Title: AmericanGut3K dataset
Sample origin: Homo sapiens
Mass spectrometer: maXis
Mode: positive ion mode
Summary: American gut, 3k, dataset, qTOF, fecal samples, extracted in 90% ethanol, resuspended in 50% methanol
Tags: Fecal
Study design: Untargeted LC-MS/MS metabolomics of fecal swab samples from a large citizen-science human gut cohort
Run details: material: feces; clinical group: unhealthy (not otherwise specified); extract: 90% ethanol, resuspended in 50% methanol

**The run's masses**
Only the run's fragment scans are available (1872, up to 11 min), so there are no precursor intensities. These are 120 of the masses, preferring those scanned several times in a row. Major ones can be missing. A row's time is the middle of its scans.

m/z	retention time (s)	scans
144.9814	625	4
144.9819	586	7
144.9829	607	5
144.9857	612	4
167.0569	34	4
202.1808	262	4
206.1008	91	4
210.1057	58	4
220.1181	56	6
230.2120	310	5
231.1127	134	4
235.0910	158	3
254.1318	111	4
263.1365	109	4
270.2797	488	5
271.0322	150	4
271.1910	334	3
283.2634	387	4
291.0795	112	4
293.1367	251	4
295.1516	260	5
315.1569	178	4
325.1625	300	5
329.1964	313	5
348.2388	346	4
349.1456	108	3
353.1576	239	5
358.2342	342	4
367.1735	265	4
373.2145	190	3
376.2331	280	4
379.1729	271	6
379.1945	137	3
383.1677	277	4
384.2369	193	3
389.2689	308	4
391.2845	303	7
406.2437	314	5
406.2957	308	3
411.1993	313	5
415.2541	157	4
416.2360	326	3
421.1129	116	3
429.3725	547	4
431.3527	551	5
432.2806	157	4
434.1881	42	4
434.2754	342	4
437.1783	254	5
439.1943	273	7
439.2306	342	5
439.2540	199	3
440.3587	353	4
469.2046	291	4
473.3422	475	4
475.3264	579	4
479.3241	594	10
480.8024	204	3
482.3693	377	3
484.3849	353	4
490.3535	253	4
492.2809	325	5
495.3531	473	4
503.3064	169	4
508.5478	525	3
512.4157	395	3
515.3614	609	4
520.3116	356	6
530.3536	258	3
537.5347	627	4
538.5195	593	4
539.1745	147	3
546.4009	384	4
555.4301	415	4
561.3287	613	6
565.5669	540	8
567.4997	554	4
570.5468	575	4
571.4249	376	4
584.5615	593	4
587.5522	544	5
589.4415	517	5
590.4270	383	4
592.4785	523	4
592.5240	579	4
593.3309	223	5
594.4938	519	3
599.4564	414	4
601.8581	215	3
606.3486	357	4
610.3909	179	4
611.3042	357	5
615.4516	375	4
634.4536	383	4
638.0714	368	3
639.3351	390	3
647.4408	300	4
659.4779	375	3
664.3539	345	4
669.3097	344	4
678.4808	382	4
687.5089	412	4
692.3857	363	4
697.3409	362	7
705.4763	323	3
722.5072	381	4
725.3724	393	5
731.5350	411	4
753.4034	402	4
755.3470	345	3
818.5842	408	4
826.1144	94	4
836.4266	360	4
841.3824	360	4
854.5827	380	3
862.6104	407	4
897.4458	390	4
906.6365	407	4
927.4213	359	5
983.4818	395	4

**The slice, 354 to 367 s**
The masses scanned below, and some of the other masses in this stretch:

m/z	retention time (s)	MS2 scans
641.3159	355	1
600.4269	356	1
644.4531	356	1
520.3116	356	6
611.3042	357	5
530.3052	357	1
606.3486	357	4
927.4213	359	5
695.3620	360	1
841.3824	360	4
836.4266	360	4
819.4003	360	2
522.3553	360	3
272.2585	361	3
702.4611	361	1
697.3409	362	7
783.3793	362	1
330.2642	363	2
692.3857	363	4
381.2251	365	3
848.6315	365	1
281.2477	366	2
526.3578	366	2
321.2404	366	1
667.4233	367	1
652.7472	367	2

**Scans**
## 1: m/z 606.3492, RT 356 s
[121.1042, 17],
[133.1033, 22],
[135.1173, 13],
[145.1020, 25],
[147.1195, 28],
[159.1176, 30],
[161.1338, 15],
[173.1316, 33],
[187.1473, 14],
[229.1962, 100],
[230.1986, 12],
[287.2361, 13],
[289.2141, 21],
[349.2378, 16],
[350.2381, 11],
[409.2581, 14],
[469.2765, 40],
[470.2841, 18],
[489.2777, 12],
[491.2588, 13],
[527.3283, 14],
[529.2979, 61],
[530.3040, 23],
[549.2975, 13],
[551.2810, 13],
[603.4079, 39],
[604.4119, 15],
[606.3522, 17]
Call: Best ion formula, uncertain: C29H52NO12+. A better scan would help confirm this.

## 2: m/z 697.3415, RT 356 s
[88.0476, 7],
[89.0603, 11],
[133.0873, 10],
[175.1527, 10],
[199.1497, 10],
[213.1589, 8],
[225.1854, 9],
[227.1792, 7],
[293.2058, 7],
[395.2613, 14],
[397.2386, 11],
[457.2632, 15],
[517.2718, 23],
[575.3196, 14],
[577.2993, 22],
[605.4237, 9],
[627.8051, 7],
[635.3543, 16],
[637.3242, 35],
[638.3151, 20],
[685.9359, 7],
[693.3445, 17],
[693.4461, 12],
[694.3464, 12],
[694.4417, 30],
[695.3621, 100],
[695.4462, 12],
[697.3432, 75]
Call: Best ion formula, uncertain: C33H54NaO14+. A better scan would help confirm this. Much of the strong signal is not assigned to this ion.

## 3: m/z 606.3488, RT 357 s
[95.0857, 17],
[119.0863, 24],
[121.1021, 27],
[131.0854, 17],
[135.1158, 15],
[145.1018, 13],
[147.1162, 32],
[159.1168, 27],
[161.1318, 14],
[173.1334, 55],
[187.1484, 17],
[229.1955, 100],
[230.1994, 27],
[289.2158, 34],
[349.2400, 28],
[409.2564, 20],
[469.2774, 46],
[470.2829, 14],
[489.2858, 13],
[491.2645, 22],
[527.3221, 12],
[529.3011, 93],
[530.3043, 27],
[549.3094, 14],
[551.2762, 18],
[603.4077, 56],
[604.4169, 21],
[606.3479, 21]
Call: Best ion formula, uncertain: C29H52NO12+. A better scan would help confirm this. (p = 0.81).
Peak formulas, by exact mass:
606.3479 C29H52NO12+ (precursor)
529.3011 C27H45O10+ loss of C2H7NO2
527.3221 C28H47O9+ loss of CH5NO3
491.2645 C27H39O8+
489.2858 C28H41O7+
469.2774 C25H41O8+
409.2564 C23H37O6+
289.2158 C19H29O2+
229.1955 C17H25+
187.1484 C14H19+
161.1318 C12H17+
159.1168 C12H15+
147.1162 C11H15+
145.1018 C11H13+
135.1158 C10H15+
131.0854 C10H11+
119.0863 C9H11+
95.0857 C7H11+

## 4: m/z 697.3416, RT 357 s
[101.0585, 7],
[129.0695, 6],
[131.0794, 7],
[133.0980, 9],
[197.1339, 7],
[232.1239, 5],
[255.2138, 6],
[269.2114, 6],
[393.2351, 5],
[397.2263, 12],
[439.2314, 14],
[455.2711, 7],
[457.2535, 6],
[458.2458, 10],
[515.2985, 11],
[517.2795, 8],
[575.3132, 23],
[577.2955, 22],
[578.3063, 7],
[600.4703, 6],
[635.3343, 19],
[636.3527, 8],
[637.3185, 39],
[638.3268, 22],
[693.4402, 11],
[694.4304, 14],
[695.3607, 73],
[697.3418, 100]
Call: Best ion formula, uncertain: C33H54NaO14+. A better scan would help confirm this.

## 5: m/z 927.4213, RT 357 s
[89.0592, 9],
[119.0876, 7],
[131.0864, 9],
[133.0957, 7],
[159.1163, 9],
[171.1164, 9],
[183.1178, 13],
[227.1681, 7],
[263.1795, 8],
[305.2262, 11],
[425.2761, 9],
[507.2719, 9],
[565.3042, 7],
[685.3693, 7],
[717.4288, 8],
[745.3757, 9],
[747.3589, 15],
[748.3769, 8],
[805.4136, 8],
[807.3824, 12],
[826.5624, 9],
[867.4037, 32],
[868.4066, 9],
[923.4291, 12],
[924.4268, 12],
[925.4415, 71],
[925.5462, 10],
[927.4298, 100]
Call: Losses from the precursor: C6H12O6 to 747.3589. Small ions: 171.1164 C13H15+, 159.1163 C12H15+, 89.0592 C4H9O2+. No confident formula. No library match.

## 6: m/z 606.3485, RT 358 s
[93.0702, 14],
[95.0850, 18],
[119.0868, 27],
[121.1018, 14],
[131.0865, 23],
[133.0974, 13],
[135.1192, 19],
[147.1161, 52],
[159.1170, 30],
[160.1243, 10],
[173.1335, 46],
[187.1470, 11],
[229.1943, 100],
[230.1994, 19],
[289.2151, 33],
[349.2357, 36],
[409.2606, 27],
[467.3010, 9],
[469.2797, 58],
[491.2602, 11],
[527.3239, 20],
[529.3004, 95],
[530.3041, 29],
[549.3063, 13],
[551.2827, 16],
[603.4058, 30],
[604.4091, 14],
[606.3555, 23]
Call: Best ion formula, uncertain: C29H52NO12+. This ion alone may not settle the call. (p = 0.83).
Peak formulas, by exact mass:
529.3004 C27H45O10+ loss of C2H7NO2
491.2602 C27H39O8+
469.2797 C25H41O8+
467.3010 C26H43O7+
409.2606 C26H35NO3+•
349.2357 C21H33O4+
289.2151 C19H29O2+
229.1943 C17H25+
187.1470 C14H19+
159.1170 C12H15+
147.1161 C11H15+
121.1018 C9H13+
95.0850 C7H11+
93.0702 C7H9+

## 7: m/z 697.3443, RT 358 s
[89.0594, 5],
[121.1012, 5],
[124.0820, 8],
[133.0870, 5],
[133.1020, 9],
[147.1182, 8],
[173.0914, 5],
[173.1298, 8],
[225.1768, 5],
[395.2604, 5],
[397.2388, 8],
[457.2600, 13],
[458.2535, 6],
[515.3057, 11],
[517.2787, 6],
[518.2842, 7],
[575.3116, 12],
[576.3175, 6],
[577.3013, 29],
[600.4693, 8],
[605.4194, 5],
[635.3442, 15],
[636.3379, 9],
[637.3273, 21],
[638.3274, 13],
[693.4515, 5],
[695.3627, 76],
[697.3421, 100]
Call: Best ion formula, uncertain: C33H54NaO14+. A better scan would help confirm this.

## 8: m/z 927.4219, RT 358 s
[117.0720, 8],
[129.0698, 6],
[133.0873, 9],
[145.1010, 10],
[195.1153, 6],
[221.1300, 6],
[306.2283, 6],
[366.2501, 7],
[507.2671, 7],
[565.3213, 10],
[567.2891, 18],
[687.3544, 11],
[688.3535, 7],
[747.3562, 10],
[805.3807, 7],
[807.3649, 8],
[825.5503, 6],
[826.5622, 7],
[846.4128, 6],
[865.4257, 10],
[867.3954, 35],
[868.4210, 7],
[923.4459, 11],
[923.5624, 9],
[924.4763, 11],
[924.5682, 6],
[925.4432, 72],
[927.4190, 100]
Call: Losses from the precursor: C2H4O2 to 867.3954, C6H12O6 to 747.3562. Small ions: 145.1010 C11H13+, 129.0698 C10H9+. No confident formula. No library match.

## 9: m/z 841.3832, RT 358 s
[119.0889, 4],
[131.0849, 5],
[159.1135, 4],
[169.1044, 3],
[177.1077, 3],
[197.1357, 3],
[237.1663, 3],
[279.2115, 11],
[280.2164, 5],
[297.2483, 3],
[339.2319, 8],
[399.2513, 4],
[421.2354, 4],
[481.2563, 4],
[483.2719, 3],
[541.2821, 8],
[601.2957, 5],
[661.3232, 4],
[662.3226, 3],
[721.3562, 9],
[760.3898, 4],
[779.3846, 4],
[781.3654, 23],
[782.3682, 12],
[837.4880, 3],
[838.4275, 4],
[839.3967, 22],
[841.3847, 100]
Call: Best ion formula, uncertain: C41H54N8NaO10+. A better scan would help confirm this. (p = 0.79).
Peak formulas, by exact mass:
841.3847 C41H54N8NaO10+ (precursor)
779.3846 C40H52N8NaO7+ loss of CH2O3
339.2319 C23H31O2+
297.2483 C11H30N8Na+
237.1663 C7H21N6O3+
131.0849 C10H11+

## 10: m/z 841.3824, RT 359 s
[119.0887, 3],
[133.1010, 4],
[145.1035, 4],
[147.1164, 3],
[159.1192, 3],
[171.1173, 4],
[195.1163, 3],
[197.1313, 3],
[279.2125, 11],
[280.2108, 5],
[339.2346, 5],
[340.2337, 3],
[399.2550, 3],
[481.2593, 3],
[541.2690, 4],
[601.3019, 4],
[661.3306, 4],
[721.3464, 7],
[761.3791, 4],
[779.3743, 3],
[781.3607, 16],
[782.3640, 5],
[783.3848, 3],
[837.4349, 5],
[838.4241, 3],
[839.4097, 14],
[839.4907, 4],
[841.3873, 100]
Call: Best ion formula, uncertain: C41H54N8NaO10+. A better scan would help confirm this. (p = 0.77).
Peak formulas, by exact mass:
841.3873 C41H54N8NaO10+ (precursor)
783.3848 C41H51N8O8+
781.3607 C39H50N8NaO8+ loss of C2H4O2
279.2125 C10H27N6O3+
197.1313 C15H17+
195.1163 C15H15+
171.1173 C13H15+
147.1164 C11H15+

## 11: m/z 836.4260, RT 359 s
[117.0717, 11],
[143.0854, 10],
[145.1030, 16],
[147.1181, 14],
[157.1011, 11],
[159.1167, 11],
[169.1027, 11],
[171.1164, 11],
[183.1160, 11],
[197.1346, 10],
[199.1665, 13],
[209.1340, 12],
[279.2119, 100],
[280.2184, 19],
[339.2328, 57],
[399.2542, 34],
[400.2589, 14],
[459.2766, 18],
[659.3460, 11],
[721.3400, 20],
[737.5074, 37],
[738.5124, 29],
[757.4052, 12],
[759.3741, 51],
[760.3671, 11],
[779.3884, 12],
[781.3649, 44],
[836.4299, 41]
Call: Best ion formula, uncertain: C39H66NO18+. This ion alone may not settle the call. (p = 0.61).
Peak formulas, by exact mass:
836.4299 C39H66NO18+ (precursor)
779.3884 C36H61NO17+•
759.3741 C37H59O16+ loss of C2H7NO2
757.4052 C34H63NO17+•
721.3400 C37H53O14+
659.3460 C29H55O16+
339.2328 C23H31O2+
280.2184 C21H28+•
279.2119 C21H27+
183.1160 C14H15+
171.1164 C13H15+
159.1167 C12H15+
157.1011 C12H13+
143.0854 C11H11+

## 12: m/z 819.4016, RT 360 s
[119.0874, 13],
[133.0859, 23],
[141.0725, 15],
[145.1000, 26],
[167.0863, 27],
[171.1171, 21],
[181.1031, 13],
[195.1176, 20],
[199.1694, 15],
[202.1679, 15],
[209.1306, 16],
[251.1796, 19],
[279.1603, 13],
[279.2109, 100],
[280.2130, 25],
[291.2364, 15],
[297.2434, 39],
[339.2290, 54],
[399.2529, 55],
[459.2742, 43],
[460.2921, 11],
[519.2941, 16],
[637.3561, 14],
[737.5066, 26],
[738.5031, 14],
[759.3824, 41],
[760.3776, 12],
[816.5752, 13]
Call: Best ion formula, uncertain: C39H63O18+. (p = 0.67).
Peak formulas, by exact mass:
759.3824 C37H59O16+ loss of C2H4O2
637.3561 C34H53O11+
519.2941 C29H43O8+
459.2742 C27H39O6+
399.2529 C25H35O4+
339.2290 C23H31O2+
297.2434 C18H33O3+
279.2109 C21H27+
279.1603 C16H23O4+
251.1796 C19H23+
199.1694 C12H23O2+
195.1176 C15H15+
171.1171 C13H15+
167.0863 C13H11+
145.1000 C11H13+

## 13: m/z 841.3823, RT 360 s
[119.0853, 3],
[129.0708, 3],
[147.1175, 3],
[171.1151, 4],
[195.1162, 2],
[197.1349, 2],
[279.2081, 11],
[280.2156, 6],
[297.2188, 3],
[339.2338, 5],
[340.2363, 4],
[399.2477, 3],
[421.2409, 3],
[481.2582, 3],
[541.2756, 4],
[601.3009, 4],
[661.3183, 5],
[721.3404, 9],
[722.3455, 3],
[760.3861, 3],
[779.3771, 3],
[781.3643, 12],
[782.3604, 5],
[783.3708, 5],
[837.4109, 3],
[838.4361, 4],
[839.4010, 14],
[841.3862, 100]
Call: Best ion formula, uncertain: C41H54N8NaO10+. A better scan would help confirm this. (p = 0.77).
Peak formulas, by exact mass:
841.3862 C41H54N8NaO10+ (precursor)
783.3708 C40H52N6NaO9+ loss of CH2N2O
782.3604 C40H51N6NaO9+•
195.1162 C15H15+
147.1175 C11H15+
119.0853 C9H11+

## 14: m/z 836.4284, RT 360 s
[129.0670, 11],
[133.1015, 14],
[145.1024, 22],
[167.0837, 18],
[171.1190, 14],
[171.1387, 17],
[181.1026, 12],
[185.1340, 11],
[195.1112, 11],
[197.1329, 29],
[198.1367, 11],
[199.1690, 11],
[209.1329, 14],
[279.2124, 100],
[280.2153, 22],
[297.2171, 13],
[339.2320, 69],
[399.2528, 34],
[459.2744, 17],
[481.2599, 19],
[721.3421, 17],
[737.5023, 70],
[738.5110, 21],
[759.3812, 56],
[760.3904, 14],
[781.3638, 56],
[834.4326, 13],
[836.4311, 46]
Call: Best ion formula, uncertain: C39H66NO18+. This ion alone may not settle the call.

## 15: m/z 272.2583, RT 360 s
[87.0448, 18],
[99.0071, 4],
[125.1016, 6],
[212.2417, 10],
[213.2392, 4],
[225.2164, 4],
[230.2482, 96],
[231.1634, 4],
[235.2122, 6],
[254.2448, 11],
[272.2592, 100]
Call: Likely formula C16H33NO2 ([M+H]+, ion C16H34NO2+). A better scan would help confirm this. (p = 0.89).
Peak formulas, by exact mass:
272.2592 C16H34NO2+ (precursor)
230.2482 C14H32NO+ loss of C2H2O
87.0448 C4H7O2+
Possible structures for C16H33NO2 [M+H]+ (probability):
CC(=O)NCCCCCCCCCCCCCCO (in silico) (6%)
CCCCCCCCCCCCC(CO)NC(C)=O (in silico) (4%)
not listed (90%)

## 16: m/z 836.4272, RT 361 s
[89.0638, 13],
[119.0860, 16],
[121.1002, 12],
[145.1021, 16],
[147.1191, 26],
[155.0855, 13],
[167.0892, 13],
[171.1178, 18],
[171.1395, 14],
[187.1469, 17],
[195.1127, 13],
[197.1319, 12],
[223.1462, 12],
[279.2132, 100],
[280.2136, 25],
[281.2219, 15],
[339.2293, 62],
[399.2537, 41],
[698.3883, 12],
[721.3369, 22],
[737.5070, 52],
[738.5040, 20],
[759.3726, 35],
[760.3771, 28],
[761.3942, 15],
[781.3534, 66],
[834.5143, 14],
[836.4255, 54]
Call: Best ion formula, uncertain: C39H66NO18+. This ion alone may not settle the call.

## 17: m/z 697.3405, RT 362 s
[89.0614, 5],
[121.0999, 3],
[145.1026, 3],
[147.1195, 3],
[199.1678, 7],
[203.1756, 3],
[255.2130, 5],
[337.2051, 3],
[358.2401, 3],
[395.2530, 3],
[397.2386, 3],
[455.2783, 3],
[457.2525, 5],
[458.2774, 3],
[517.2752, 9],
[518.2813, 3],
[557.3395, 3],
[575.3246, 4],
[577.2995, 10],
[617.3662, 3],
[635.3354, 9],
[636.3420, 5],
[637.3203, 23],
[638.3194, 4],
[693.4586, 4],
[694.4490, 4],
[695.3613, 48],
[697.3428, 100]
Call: Best ion formula, uncertain: C33H54NaO14+. A better scan would help confirm this.

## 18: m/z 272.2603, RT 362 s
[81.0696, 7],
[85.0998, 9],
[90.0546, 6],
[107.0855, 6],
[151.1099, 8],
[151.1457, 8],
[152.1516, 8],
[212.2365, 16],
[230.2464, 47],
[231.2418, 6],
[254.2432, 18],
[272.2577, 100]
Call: Composition C16H34NO2+; not identified further. A better scan would help confirm this. (p = 0.91).
Peak formulas, by exact mass:
272.2577 C16H34NO2+ (precursor)
230.2464 C14H32NO+ loss of C2H2O
212.2365 C14H30N+ loss of C2H4O2
107.0855 C8H11+
90.0546 C3H8NO2+
81.0696 C6H9+

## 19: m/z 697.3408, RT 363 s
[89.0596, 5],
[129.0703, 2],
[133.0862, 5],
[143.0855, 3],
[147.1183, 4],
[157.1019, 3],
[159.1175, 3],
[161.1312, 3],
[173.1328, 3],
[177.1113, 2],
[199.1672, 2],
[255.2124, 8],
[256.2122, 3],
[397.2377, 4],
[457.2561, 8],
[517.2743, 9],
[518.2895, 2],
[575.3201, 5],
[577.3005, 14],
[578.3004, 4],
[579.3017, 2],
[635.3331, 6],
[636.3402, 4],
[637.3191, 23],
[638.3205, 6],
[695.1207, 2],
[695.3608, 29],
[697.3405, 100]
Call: Best ion formula, uncertain: C33H54NaO14+. A better scan would help confirm this. (p = 0.80).
Peak formulas, by exact mass:
697.3405 C33H54NaO14+ (precursor)
637.3191 C31H50NaO12+ loss of C2H4O2
579.3017 C27H47O13+
517.2743 C27H42NaO8+
457.2561 C25H38NaO6+
177.1113 C8H17O4+
173.1328 C13H17+
161.1312 C12H17+
159.1175 C12H15+
157.1019 C12H13+
143.0855 C11H11+
129.0703 C10H9+
89.0596 C4H9O2+

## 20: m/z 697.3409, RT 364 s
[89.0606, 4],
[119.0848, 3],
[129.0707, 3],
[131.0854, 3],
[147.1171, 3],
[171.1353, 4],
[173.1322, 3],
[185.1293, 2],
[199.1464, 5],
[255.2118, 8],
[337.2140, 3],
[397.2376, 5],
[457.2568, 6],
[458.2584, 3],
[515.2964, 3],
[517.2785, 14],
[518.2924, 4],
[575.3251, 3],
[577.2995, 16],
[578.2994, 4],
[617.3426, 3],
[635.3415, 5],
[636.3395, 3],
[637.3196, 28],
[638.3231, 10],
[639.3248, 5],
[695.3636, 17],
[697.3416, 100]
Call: Best ion formula, uncertain: C33H54NaO14+. A better scan would help confirm this. (p = 0.80).
Peak formulas, by exact mass:
697.3416 C33H54NaO14+ (precursor)
635.3415 C32H52NaO11+ loss of CH2O3
575.3251 C25H51O14+
517.2785 C27H42NaO8+
457.2568 C25H38NaO6+
255.2118 C19H27+
173.1322 C13H17+
147.1171 C11H15+
131.0854 C10H11+
119.0848 C9H11+

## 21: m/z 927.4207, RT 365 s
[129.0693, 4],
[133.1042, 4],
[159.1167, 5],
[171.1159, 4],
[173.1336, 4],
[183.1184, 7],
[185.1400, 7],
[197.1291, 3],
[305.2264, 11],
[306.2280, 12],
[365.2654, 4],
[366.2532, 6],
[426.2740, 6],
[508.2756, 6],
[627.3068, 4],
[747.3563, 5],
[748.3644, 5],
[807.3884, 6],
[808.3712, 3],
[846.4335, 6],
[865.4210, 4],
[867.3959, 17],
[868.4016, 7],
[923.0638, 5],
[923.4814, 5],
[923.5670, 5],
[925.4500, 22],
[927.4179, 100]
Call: Losses from the precursor: C2H4O2 to 867.3959, C6H12O6 to 747.3563. Small ions: 171.1159 C13H15+, 159.1167 C12H15+, 129.0693 C10H9+. No confident formula. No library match.

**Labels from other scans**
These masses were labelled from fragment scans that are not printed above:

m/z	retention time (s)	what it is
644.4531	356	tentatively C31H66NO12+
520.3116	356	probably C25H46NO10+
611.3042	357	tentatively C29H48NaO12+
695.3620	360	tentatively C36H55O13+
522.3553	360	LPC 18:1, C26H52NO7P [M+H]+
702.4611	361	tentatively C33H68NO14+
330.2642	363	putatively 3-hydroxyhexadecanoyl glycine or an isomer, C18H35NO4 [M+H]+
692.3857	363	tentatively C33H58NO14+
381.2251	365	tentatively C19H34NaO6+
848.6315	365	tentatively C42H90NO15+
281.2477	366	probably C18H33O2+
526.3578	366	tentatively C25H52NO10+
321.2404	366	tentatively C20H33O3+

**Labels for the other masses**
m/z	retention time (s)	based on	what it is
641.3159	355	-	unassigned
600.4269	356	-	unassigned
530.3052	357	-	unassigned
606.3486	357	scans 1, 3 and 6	tentatively C29H52NO12+
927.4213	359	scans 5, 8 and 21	unassigned
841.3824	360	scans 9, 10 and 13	tentatively C41H54N8NaO10+
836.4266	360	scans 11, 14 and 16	tentatively C39H66NO18+
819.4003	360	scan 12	tentatively C39H63O18+
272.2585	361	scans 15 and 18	probably C16H33NO2 [M+H]+
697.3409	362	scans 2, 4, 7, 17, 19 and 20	tentatively C33H54NaO14+ (the spectrum may be mixed)
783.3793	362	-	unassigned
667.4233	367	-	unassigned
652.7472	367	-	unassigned